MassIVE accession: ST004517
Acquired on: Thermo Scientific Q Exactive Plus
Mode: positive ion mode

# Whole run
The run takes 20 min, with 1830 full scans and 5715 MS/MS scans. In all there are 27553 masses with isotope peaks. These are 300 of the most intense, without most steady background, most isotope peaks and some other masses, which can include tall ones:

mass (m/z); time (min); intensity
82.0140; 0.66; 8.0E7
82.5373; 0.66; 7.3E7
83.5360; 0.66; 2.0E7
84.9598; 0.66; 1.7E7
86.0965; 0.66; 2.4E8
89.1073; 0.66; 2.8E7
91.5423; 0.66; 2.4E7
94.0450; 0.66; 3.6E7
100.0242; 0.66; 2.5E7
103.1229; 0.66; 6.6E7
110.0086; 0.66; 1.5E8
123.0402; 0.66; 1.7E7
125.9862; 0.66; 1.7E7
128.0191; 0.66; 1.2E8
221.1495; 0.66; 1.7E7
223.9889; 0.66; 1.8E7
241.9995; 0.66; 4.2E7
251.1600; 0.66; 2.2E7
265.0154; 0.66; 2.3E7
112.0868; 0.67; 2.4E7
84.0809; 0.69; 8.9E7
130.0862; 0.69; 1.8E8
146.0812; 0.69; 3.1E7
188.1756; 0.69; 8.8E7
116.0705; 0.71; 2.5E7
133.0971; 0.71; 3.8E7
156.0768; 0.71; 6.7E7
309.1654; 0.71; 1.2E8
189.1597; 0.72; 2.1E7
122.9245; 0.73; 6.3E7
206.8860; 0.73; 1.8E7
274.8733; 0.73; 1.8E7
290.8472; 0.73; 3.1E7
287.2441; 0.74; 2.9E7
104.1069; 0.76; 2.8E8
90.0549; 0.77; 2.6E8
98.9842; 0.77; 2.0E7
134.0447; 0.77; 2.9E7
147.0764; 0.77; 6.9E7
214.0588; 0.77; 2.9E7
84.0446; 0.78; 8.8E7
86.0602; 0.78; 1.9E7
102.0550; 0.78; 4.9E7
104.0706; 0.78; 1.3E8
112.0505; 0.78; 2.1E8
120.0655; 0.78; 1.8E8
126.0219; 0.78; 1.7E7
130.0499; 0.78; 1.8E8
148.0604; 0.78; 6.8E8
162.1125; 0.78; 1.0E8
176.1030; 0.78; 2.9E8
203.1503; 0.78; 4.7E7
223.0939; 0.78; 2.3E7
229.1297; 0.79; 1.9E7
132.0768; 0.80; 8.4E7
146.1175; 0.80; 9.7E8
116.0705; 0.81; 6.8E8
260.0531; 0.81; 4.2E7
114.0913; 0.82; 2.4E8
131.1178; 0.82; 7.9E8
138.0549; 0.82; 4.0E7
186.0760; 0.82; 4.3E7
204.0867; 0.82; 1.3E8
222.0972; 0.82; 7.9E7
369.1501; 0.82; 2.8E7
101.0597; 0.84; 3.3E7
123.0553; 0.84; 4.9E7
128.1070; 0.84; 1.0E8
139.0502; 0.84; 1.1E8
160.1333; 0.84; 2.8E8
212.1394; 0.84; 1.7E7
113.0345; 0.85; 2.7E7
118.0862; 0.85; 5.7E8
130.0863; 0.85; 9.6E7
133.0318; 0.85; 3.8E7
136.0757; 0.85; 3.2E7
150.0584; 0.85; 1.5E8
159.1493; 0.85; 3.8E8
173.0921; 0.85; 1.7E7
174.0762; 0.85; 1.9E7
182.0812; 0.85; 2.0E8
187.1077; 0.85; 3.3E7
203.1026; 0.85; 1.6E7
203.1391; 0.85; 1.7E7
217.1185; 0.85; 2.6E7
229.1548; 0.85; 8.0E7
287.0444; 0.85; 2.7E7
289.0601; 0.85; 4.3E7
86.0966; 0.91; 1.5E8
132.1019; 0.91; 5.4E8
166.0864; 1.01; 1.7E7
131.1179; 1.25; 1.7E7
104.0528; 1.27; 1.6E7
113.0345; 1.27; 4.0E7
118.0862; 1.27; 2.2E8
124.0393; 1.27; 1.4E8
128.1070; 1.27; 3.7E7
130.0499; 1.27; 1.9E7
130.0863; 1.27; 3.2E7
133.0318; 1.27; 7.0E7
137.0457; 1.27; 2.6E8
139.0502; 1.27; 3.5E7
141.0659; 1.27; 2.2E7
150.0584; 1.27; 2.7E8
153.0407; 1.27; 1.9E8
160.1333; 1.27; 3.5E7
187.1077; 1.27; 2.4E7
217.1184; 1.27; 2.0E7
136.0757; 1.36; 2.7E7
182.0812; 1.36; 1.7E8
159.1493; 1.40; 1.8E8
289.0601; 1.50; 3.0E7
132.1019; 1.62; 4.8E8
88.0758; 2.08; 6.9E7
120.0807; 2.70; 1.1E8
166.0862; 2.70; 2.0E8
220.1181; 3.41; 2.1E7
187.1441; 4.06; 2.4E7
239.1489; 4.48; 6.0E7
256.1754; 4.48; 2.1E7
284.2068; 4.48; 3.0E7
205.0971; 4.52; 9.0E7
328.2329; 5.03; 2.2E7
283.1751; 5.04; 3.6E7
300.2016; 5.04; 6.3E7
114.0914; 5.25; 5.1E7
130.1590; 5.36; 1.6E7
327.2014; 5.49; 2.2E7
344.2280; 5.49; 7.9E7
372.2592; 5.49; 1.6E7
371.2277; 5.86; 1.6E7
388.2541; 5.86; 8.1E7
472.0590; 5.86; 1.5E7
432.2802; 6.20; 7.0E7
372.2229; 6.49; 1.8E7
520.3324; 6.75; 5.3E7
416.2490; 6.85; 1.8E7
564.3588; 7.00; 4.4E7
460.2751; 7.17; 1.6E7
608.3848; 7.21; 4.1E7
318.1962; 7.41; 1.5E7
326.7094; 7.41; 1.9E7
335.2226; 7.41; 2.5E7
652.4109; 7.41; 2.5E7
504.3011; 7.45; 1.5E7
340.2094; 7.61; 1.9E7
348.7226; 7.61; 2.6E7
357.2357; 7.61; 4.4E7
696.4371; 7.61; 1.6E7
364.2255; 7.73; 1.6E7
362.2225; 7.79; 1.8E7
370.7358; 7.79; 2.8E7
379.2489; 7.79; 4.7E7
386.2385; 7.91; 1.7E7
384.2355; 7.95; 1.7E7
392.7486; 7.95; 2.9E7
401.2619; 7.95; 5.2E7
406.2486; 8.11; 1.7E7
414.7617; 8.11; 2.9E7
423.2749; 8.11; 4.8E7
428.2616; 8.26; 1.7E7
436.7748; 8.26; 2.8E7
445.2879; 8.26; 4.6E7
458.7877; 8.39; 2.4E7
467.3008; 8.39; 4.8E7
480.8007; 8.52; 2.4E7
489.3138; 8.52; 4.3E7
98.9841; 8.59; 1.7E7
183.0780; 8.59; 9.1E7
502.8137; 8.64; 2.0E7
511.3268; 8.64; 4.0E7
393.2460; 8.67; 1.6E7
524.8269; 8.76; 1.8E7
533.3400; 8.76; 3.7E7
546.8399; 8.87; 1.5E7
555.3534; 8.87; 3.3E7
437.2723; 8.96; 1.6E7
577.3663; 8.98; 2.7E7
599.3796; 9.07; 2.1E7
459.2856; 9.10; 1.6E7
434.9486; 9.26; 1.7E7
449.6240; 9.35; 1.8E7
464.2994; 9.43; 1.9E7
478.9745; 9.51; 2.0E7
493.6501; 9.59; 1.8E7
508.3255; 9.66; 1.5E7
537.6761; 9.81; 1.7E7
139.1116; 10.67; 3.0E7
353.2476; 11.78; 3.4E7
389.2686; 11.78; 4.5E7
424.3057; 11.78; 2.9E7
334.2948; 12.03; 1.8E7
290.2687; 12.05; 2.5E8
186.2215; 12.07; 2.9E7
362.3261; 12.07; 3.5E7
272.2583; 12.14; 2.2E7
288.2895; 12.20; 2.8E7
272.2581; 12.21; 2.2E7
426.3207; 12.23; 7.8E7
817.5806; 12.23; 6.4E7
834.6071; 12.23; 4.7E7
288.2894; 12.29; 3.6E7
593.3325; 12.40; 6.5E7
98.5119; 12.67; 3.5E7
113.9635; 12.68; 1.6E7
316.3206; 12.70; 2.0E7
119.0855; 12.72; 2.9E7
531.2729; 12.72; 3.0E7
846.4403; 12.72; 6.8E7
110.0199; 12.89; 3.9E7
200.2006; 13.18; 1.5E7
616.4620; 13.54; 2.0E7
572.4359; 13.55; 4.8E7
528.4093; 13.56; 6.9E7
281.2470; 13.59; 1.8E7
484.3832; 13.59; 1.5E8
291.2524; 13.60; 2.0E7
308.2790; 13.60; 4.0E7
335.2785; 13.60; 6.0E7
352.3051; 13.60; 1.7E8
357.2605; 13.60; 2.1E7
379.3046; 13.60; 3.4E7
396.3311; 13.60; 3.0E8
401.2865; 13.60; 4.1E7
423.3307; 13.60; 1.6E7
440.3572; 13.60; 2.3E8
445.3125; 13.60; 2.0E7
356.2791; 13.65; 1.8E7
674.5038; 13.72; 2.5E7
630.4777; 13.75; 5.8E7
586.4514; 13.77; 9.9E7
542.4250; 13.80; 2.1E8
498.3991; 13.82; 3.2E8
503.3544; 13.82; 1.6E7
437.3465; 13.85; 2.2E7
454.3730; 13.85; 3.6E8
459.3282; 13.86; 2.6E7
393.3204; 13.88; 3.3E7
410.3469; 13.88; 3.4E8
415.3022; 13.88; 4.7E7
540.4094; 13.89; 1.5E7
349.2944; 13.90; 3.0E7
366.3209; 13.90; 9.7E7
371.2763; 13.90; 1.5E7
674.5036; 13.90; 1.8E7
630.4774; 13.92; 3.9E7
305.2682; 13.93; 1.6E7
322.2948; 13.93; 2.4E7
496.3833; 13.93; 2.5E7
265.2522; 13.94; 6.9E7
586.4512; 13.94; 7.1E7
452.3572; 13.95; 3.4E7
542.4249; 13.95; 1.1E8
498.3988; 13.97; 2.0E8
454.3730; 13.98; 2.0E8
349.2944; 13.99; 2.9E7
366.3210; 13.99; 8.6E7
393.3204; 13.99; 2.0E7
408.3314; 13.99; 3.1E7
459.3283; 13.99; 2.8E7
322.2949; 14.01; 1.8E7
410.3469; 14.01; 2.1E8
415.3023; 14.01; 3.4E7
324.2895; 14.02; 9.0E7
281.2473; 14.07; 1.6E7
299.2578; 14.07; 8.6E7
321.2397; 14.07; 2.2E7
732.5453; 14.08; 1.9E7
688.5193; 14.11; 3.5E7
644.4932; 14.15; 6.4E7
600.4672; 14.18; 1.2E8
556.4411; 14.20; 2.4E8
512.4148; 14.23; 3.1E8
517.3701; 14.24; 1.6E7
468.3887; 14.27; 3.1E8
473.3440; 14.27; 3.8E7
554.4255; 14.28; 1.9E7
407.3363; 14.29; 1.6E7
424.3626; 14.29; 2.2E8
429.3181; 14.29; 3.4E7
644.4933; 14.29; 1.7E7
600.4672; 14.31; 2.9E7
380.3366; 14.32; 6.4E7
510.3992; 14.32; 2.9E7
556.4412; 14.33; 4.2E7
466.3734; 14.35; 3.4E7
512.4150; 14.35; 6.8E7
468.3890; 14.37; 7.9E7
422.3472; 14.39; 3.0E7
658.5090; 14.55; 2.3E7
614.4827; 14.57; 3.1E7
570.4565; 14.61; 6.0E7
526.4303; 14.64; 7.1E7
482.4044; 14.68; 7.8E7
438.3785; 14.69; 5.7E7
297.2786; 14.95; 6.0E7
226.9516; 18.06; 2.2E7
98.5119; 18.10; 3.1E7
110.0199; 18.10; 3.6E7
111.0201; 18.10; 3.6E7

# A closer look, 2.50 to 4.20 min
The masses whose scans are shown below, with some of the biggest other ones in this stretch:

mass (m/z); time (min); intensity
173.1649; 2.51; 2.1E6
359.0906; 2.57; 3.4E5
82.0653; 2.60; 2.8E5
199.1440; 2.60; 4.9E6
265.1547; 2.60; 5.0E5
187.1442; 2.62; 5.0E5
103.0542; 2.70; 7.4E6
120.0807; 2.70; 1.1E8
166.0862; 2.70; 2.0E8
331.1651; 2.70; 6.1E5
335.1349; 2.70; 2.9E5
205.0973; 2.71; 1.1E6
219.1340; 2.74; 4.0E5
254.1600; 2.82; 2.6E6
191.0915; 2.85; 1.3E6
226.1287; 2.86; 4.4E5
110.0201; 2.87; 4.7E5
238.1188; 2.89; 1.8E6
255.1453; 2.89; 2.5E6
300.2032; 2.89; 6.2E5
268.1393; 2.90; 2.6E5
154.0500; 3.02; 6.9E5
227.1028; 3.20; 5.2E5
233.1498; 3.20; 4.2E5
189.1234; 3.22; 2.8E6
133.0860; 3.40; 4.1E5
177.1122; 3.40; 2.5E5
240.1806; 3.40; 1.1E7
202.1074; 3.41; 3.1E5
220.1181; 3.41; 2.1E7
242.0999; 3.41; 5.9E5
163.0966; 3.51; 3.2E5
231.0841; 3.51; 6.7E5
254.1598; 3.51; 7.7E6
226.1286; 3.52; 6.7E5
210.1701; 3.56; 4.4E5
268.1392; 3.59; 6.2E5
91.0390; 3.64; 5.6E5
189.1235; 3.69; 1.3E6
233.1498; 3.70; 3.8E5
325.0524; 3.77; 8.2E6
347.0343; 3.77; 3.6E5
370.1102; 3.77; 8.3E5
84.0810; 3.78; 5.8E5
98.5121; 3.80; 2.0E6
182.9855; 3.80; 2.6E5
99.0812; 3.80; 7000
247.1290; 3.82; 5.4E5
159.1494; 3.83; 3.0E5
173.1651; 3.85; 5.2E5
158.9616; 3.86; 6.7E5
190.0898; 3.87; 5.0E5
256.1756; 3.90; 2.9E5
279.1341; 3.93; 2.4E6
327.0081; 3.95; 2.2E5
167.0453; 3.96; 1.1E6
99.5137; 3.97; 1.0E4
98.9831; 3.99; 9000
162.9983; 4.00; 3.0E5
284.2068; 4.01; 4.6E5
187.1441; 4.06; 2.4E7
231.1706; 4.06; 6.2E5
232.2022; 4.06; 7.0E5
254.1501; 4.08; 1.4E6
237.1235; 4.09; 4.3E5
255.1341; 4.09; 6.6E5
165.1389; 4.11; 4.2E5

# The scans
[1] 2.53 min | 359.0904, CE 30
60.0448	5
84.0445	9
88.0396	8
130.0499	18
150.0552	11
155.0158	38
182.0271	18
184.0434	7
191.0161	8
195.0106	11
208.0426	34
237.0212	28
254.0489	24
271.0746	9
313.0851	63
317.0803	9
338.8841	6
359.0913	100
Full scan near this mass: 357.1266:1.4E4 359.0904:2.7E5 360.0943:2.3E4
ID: Assigned ions: 313.0851 C13H17N2O5S+, 155.0158 C7H7O2S+. Ion formula probably C14H19N2O7S+.

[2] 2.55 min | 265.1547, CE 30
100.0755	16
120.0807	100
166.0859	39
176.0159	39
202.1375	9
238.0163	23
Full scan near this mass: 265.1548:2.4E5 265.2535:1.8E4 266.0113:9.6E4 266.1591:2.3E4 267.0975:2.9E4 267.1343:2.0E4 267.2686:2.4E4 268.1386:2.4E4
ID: Fragment formulas: 166.0859 C9H12NO2+, 120.0807 C8H10N+, 100.0755 C5H10NO+. Ion C14H21N2O3+, likely [M+H]+ of C14H20N2O3; structure open. Class: Carboxylic acids and derivatives.
Chance of each structure for C14H20N2O3 [M+H]+: 14% 2-(4-aminopentanoylamino)-3-phenylpropanoic acid, CC(N)CCC(=O)NC(Cc1ccccc1)C(=O)O; 14% 2-(5-aminopentanoylamino)-3-phenylpropanoic acid, NCCCCC(=O)NC(Cc1ccccc1)C(=O)O; 4% 2-[(4-amino-2-methylbutanoyl)amino]-3-phenylpropanoic acid, CC(CCN)C(=O)NC(Cc1ccccc1)C(=O)O; 68% something else

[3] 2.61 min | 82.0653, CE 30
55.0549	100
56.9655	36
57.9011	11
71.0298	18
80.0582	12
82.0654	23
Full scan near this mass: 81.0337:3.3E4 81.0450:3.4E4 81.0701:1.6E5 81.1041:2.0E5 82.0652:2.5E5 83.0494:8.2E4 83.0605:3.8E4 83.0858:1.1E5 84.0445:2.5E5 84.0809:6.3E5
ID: Composition C5H8N+; not identified further. May be an in-source fragment.

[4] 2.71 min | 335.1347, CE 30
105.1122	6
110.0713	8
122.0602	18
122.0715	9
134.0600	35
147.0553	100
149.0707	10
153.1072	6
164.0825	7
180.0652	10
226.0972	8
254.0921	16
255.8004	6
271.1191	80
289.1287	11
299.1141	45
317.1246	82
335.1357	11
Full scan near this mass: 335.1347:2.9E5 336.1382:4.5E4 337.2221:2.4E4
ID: Assigned ions: 317.1246 C15H17N4O4+, 299.1141 C15H15N4O3+, 271.1191 C14H15N4O2+, 147.0553 C8H7N2O+, 134.0600 C8H8NO+, 122.0602 C7H8NO+. Ion C15H19N4O5+, likely [M+H]+ of C15H18N4O5; structure open. Class: Carboxylic acids and derivatives.
Chance of each structure for C15H18N4O5 [M+H]+: 12% O=Cc1ccc(CO)n1CCC(=O)NC(Cc1cnc[nH]1)C(=O)O (in silico); 5% Cc1ncc(CC(=O)NC(Cc2cnc[nH]2)C(=O)O)c(CO)c1O (in silico); 83% something else

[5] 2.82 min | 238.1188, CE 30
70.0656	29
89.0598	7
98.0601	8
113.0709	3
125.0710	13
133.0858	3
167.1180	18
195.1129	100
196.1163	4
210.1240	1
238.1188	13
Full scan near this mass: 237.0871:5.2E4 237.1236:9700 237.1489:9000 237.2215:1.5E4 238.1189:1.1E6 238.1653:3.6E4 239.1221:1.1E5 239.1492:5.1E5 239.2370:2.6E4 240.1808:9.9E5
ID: Assigned ions: 195.1129 C10H15N2O2+, 167.1180 C9H15N2O+, 125.0710 C6H9N2O+, 70.0656 C4H8N+. Composition C11H16N3O3+; not identified further.

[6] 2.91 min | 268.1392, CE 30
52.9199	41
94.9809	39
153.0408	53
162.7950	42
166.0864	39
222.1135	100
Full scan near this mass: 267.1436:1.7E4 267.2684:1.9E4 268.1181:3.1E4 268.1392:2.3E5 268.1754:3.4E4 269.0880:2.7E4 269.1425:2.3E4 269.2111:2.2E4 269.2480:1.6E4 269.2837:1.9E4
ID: Ion formula probably C10H22NO7+. Some main peaks are unassigned, so the spectrum may be mixed.

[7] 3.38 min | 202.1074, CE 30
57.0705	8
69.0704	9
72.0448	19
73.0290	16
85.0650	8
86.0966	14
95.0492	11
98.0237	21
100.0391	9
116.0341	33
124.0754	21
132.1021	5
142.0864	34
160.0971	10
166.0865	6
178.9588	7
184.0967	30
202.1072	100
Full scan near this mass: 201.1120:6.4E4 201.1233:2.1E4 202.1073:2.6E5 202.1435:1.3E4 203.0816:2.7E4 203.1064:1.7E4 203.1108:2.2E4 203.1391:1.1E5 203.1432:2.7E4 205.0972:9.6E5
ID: Putatively pantothenic acid (C9H17NO5, [M+H-H2O]+): CC(C)(CO)C(O)C(=O)NCCC(=O)O. Class: Organic oxygen compounds / Organooxygen compounds.

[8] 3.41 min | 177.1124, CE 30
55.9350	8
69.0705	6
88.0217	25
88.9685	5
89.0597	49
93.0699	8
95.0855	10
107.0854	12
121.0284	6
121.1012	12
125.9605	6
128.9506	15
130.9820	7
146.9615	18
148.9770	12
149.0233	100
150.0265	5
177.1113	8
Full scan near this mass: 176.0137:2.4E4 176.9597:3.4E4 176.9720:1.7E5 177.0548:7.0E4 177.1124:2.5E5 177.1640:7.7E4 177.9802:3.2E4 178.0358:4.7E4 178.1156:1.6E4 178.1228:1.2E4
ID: Assigned product ions: 95.0855 C7H11+, 93.0699 C7H9+, 89.0597 C4H9O2+, 69.0705 C5H9+. Ion formula probably C8H17O4+. Some main peaks are unassigned, so the spectrum may be mixed. The spectrum may be mixed.

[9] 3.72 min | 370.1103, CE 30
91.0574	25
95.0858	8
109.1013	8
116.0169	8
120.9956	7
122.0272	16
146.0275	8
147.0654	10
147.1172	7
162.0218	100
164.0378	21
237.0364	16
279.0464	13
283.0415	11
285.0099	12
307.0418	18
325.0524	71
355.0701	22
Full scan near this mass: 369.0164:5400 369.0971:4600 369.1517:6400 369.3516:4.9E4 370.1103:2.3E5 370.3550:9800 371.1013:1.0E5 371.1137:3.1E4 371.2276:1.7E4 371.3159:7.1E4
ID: Neutral losses: C2H7N to 325.0524, C3H9NO2 to 279.0464. Low-mass fragments fit 147.1172 C11H15+, 147.0654 C6H11O4+, 109.1013 C8H13+, 95.0858 C7H11+.

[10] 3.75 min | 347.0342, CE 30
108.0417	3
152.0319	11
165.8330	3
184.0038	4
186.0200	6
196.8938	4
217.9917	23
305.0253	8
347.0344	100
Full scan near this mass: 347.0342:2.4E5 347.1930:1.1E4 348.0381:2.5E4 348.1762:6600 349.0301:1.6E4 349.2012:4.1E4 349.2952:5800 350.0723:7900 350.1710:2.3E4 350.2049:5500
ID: Peaks explained: 305.0253 C10H13N2O5S2+, 217.9917 C5H9NNaO3S2+, 152.0319 C5H7NNaO3+. Tentatively N,N'-Diacetyl-L-cystine, CC(=O)NC(CSSCC(NC(C)=O)C(=O)O)C(=O)O (C10H16N2O6S2, [M+Na]+). Class: Carboxylic acids and derivatives.
Chance of each structure for C10H16N2O6S2 [M+Na]+: 69% N,N'-Diacetyl-L-cystine, CC(=O)NC(CSSCC(NC(C)=O)C(=O)O)C(=O)O; 31% something else

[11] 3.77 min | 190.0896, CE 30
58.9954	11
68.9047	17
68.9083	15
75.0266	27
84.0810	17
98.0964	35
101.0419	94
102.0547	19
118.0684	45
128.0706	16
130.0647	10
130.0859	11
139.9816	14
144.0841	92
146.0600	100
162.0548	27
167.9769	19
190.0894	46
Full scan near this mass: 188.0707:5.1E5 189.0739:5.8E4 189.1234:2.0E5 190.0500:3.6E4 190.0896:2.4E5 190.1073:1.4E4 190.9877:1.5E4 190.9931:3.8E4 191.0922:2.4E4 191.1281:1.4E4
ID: Fragment formulas: 144.0841 C7H14NS+, 118.0684 C5H12NS+, 101.0419 C5H9S+. Ion formula probably C8H16NO2S+.

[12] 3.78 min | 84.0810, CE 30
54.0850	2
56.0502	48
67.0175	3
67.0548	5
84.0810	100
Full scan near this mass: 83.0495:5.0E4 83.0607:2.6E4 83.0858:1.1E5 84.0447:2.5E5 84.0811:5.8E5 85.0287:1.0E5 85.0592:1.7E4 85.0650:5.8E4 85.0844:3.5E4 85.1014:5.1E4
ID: Fragment formulas: 67.0548 C5H7+, 56.0502 C3H6N+. Ion C5H10N+, likely [M+H]+ of C5H9N; structure open.
Chance of each structure: 8% Pentanenitrile, CCCCC#N as [M+H]+; 3% Prolinol, OCC1CCCN1 as [M+H-H2O]+; 89% something else

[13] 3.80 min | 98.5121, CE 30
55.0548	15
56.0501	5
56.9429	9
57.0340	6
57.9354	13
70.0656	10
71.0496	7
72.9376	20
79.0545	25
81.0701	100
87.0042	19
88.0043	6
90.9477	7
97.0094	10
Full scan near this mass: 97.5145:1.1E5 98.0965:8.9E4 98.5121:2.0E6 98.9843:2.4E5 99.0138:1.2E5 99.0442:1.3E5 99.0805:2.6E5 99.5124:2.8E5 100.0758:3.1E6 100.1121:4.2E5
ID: Unknown.

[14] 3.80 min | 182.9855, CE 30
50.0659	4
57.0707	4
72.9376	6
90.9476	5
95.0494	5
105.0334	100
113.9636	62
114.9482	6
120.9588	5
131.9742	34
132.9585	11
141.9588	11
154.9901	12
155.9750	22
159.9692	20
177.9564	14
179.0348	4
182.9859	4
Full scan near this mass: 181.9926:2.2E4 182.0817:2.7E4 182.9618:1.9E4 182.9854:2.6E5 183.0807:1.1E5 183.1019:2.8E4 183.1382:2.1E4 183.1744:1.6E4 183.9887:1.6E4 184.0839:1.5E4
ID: Likely inorganic or metal-containing ion.

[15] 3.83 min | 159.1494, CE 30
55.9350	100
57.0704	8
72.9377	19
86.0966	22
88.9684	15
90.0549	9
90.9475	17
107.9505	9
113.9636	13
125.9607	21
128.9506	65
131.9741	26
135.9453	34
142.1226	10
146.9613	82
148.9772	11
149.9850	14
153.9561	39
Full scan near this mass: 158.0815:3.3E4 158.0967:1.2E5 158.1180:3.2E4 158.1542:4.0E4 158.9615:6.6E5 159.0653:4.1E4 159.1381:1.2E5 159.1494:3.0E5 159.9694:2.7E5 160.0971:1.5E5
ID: Assigned product ions: 142.1226 C8H16NO+, 86.0966 C5H12N+, 57.0704 C4H9+. Likely C3:0 Cadaverine, CCC(=O)NCCCCCN (C8H18N2O, [M+H]+). Some main peaks are unassigned, so the spectrum may be mixed. The spectrum may be mixed.

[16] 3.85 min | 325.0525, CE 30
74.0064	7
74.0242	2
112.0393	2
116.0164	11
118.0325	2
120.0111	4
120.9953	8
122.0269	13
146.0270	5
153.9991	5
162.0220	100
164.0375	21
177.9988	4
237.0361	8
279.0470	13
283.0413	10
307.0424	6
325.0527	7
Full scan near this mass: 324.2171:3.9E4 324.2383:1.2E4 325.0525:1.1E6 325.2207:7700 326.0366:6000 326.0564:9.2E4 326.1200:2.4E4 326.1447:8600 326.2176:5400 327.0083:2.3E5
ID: Elutes with scan 10, and together they fit one molecule, C10H16N2O6S2, as [M+Na]+ there and [M+H]+ here. Fragment formulas: 164.0375 C5H10NO3S+, 162.0220 C5H8NO3S+, 122.0269 C3H8NO2S+. Level 2: N,N'-Diacetyl-L-cystine | C10H16N2O6S2 | [M+H]+ | CC(=O)NC(CSSCC(NC(C)=O)C(=O)O)C(=O)O. Compound class: Organic acids and derivatives > Carboxylic acids and derivatives.

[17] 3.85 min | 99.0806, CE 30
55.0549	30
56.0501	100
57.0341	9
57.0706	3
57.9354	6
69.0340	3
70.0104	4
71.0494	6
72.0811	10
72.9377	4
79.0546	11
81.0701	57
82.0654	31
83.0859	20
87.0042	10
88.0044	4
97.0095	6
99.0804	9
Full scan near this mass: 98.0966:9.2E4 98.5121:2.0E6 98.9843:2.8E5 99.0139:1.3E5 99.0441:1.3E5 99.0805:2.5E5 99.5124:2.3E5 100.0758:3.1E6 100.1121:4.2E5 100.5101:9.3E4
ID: Fragment formulas: 81.0701 C6H9+, 57.0341 C3H5O+, 55.0549 C4H7+. Composition C6H11O+; not identified further. The spectrum may be mixed.

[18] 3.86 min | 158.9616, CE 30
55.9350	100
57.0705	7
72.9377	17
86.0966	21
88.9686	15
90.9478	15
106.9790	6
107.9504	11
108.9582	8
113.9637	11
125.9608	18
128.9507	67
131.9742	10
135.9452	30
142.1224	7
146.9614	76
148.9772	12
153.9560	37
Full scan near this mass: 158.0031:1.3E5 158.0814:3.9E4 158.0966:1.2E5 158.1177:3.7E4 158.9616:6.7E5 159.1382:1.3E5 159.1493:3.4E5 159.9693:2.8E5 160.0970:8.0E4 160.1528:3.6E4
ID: Likely salt cluster ion.

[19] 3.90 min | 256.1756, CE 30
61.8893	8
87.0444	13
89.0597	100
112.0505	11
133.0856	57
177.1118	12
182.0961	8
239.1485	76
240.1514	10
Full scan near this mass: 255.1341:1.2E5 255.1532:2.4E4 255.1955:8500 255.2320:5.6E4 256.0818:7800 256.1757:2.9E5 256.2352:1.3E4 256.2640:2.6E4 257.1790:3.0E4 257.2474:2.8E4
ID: Peaks explained: 239.1485 C10H23O6+, 89.0597 C4H9O2+, 87.0444 C4H7O2+. Likely pentaethylene glycol, OCCOCCOCCOCCOCCO (C10H22O6, [M+NH4]+). Class: Organooxygen compounds.
Chance of each structure for C10H22O6 [M+NH4]+: 90% pentaethylene glycol, OCCOCCOCCOCCOCCO; 10% something else

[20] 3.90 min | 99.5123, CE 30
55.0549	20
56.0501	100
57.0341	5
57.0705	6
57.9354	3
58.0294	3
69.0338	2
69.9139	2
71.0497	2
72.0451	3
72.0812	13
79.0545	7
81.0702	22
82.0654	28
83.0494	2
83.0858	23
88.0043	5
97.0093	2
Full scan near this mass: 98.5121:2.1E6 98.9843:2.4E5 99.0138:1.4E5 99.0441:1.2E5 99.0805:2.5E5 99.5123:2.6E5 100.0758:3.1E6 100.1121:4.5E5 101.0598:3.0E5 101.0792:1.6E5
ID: No annotation. The spectrum may be mixed.

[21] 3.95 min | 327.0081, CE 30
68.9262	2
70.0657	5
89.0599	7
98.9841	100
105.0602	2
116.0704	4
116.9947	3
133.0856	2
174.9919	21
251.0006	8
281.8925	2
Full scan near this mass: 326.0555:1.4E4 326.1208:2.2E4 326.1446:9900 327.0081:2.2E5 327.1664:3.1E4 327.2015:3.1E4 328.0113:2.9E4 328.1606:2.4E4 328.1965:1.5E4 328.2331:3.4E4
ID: Ion formula probably C9H19Cl3O4P+.
Chance of each structure for C9H18Cl3O4P [M+H]+: 19% Tris(2-chloropropyl) phosphate, CC(Cl)COP(=O)(OCC(C)Cl)OCC(C)Cl; 17% Tris(1-chloro-2-propyl)phosphate, CC(CCl)OP(=O)(OC(C)CCl)OC(C)CCl; 6% bis(1-chloropropan-2-yl) 2-chloropropyl phosphate, CC(Cl)COP(=O)(OC(C)CCl)OC(C)CCl; 4% 1-chloropropan-2-yl bis(2-chloropropyl) phosphate, CC(Cl)COP(=O)(OCC(C)Cl)OC(C)CCl; 4% Tris(3-chloropropyl) phosphate, O=P(OCCCCl)(OCCCCl)OCCCCl; 50% something else

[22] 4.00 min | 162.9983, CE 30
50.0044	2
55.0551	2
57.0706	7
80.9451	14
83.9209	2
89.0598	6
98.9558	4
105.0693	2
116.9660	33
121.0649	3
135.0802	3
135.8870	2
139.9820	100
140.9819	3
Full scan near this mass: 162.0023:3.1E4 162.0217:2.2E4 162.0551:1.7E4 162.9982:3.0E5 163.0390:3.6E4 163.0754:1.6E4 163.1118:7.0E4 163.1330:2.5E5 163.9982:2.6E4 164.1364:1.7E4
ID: Likely inorganic or metal-containing ion. The spectrum may be mixed.

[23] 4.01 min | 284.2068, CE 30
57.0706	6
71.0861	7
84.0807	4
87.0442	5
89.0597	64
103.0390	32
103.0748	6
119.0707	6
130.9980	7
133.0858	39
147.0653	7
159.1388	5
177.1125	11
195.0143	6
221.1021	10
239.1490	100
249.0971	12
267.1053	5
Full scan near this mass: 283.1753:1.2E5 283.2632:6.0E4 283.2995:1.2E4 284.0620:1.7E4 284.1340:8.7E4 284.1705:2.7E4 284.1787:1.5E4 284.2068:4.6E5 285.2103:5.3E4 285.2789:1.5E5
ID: Ion C12H30NO6+, likely [M+NH4]+ of C12H26O6; structure open.

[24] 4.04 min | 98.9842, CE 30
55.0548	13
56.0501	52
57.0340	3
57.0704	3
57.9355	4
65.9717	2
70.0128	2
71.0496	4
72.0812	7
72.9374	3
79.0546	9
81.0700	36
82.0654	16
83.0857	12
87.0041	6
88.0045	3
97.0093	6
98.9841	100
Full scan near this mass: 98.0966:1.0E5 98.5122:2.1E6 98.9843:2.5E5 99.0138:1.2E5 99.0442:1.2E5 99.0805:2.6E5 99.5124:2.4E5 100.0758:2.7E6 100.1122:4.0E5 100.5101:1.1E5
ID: No annotation. The spectrum may be mixed.

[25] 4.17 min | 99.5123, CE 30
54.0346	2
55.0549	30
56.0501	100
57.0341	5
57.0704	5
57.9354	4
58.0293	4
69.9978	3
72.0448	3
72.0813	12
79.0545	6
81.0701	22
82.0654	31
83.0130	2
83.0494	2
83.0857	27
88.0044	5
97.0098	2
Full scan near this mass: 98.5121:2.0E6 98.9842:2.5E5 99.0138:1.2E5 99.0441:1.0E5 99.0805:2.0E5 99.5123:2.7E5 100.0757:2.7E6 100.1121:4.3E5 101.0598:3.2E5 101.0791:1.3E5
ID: No confident match or formula. The spectrum may be mixed.

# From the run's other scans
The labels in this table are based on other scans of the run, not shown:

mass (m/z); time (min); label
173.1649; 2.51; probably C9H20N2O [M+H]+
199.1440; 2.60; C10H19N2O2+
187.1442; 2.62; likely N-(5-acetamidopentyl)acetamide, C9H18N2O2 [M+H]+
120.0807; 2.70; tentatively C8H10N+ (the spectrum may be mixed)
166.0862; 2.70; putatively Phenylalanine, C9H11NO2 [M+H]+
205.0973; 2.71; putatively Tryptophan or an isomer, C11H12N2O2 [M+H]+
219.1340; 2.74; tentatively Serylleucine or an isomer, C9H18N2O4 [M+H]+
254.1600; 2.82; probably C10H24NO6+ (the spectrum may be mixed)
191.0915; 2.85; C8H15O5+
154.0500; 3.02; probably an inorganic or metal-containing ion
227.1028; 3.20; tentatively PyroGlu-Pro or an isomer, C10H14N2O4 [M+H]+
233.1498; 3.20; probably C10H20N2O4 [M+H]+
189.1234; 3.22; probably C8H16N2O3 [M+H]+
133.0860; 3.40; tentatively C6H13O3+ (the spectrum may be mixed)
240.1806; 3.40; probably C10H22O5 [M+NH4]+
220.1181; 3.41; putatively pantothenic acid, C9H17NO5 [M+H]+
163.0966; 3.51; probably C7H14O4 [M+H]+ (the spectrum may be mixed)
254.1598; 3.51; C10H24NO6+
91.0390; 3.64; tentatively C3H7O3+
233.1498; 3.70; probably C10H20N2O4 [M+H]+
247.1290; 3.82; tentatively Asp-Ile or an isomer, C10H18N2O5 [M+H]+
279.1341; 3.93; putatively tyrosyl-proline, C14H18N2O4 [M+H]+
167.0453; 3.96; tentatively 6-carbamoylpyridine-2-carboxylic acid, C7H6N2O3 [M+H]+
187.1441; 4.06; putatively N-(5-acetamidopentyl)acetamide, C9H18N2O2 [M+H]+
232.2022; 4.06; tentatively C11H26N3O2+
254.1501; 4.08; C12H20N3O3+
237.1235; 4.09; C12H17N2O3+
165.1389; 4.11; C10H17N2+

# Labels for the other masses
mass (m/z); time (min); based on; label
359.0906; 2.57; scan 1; tentatively C14H19N2O7S+
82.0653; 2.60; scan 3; probably C5H8N+
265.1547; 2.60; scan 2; probably C14H20N2O3 [M+H]+
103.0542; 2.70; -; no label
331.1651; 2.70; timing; probably [2M+H]+ of the molecule that gives 166.0862 (putatively Phenylalanine)
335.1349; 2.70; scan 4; probably C15H18N4O5 [M+H]+
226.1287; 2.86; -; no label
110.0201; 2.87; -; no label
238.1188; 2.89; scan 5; C11H16N3O3+
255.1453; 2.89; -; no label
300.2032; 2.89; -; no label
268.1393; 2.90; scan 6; tentatively C10H22NO7+ (the spectrum may be mixed)
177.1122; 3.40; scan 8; tentatively C8H17O4+ (the spectrum may be mixed)
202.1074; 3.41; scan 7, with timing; probably [M+H-H2O]+ of the molecule that gives 220.1181 (putatively pantothenic acid)
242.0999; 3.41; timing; probably [M+Na]+ of the molecule that gives 220.1181 (putatively pantothenic acid)
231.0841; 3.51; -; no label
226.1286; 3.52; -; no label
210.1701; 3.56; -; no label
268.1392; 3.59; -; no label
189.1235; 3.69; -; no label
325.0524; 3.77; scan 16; putatively N,N'-Diacetyl-L-cystine, C10H16N2O6S2 [M+H]+
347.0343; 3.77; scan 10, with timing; probably [M+Na]+ of the molecule that gives 325.0524 (putatively N,N'-Diacetyl-L-cystine)
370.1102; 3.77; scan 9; no label
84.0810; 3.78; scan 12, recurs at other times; probably C5H9N [M+H]+ (perhaps background, or a peak's tail)
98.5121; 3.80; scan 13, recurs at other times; no label (perhaps background, or a peak's tail)
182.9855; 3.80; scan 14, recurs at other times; probably an inorganic or metal-containing ion (perhaps background, or a peak's tail)
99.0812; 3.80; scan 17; probably C6H11O+ (the spectrum may be mixed)
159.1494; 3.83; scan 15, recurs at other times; likely C3:0 Cadaverine, C8H18N2O [M+H]+ (the spectrum may be mixed) (perhaps background, or a peak's tail)
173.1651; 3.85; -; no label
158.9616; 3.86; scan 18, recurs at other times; probably a salt cluster ion (perhaps background, or a peak's tail)
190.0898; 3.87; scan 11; tentatively C8H16NO2S+
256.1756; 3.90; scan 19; likely pentaethylene glycol, C10H22O6 [M+NH4]+, usually a lab contaminant
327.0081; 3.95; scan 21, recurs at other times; tentatively C9H19Cl3O4P+ (perhaps background, or a peak's tail)
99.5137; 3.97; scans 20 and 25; no label
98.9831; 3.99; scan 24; no label
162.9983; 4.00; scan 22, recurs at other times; probably an inorganic or metal-containing ion (perhaps background, or a peak's tail)
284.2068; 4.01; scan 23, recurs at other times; probably C12H26O6 [M+NH4]+ (perhaps background, or a peak's tail)
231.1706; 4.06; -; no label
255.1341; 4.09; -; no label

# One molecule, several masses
- At 2.70 min, 2 masses probably come from one molecule, putatively Phenylalanine (C9H11NO2): 166.0862 [M+H]+ and 331.1651 [2M+H]+.
- At 3.41 min, 3 masses probably come from one molecule, putatively pantothenic acid (C9H17NO5): 220.1181 [M+H]+, 242.0999 [M+Na]+ and 202.1074 [M+H-H2O]+.
- At 3.77 min, 2 masses probably come from one molecule, putatively N,N'-Diacetyl-L-cystine (C10H16N2O6S2): 325.0524 [M+H]+ and 347.0343 [M+Na]+.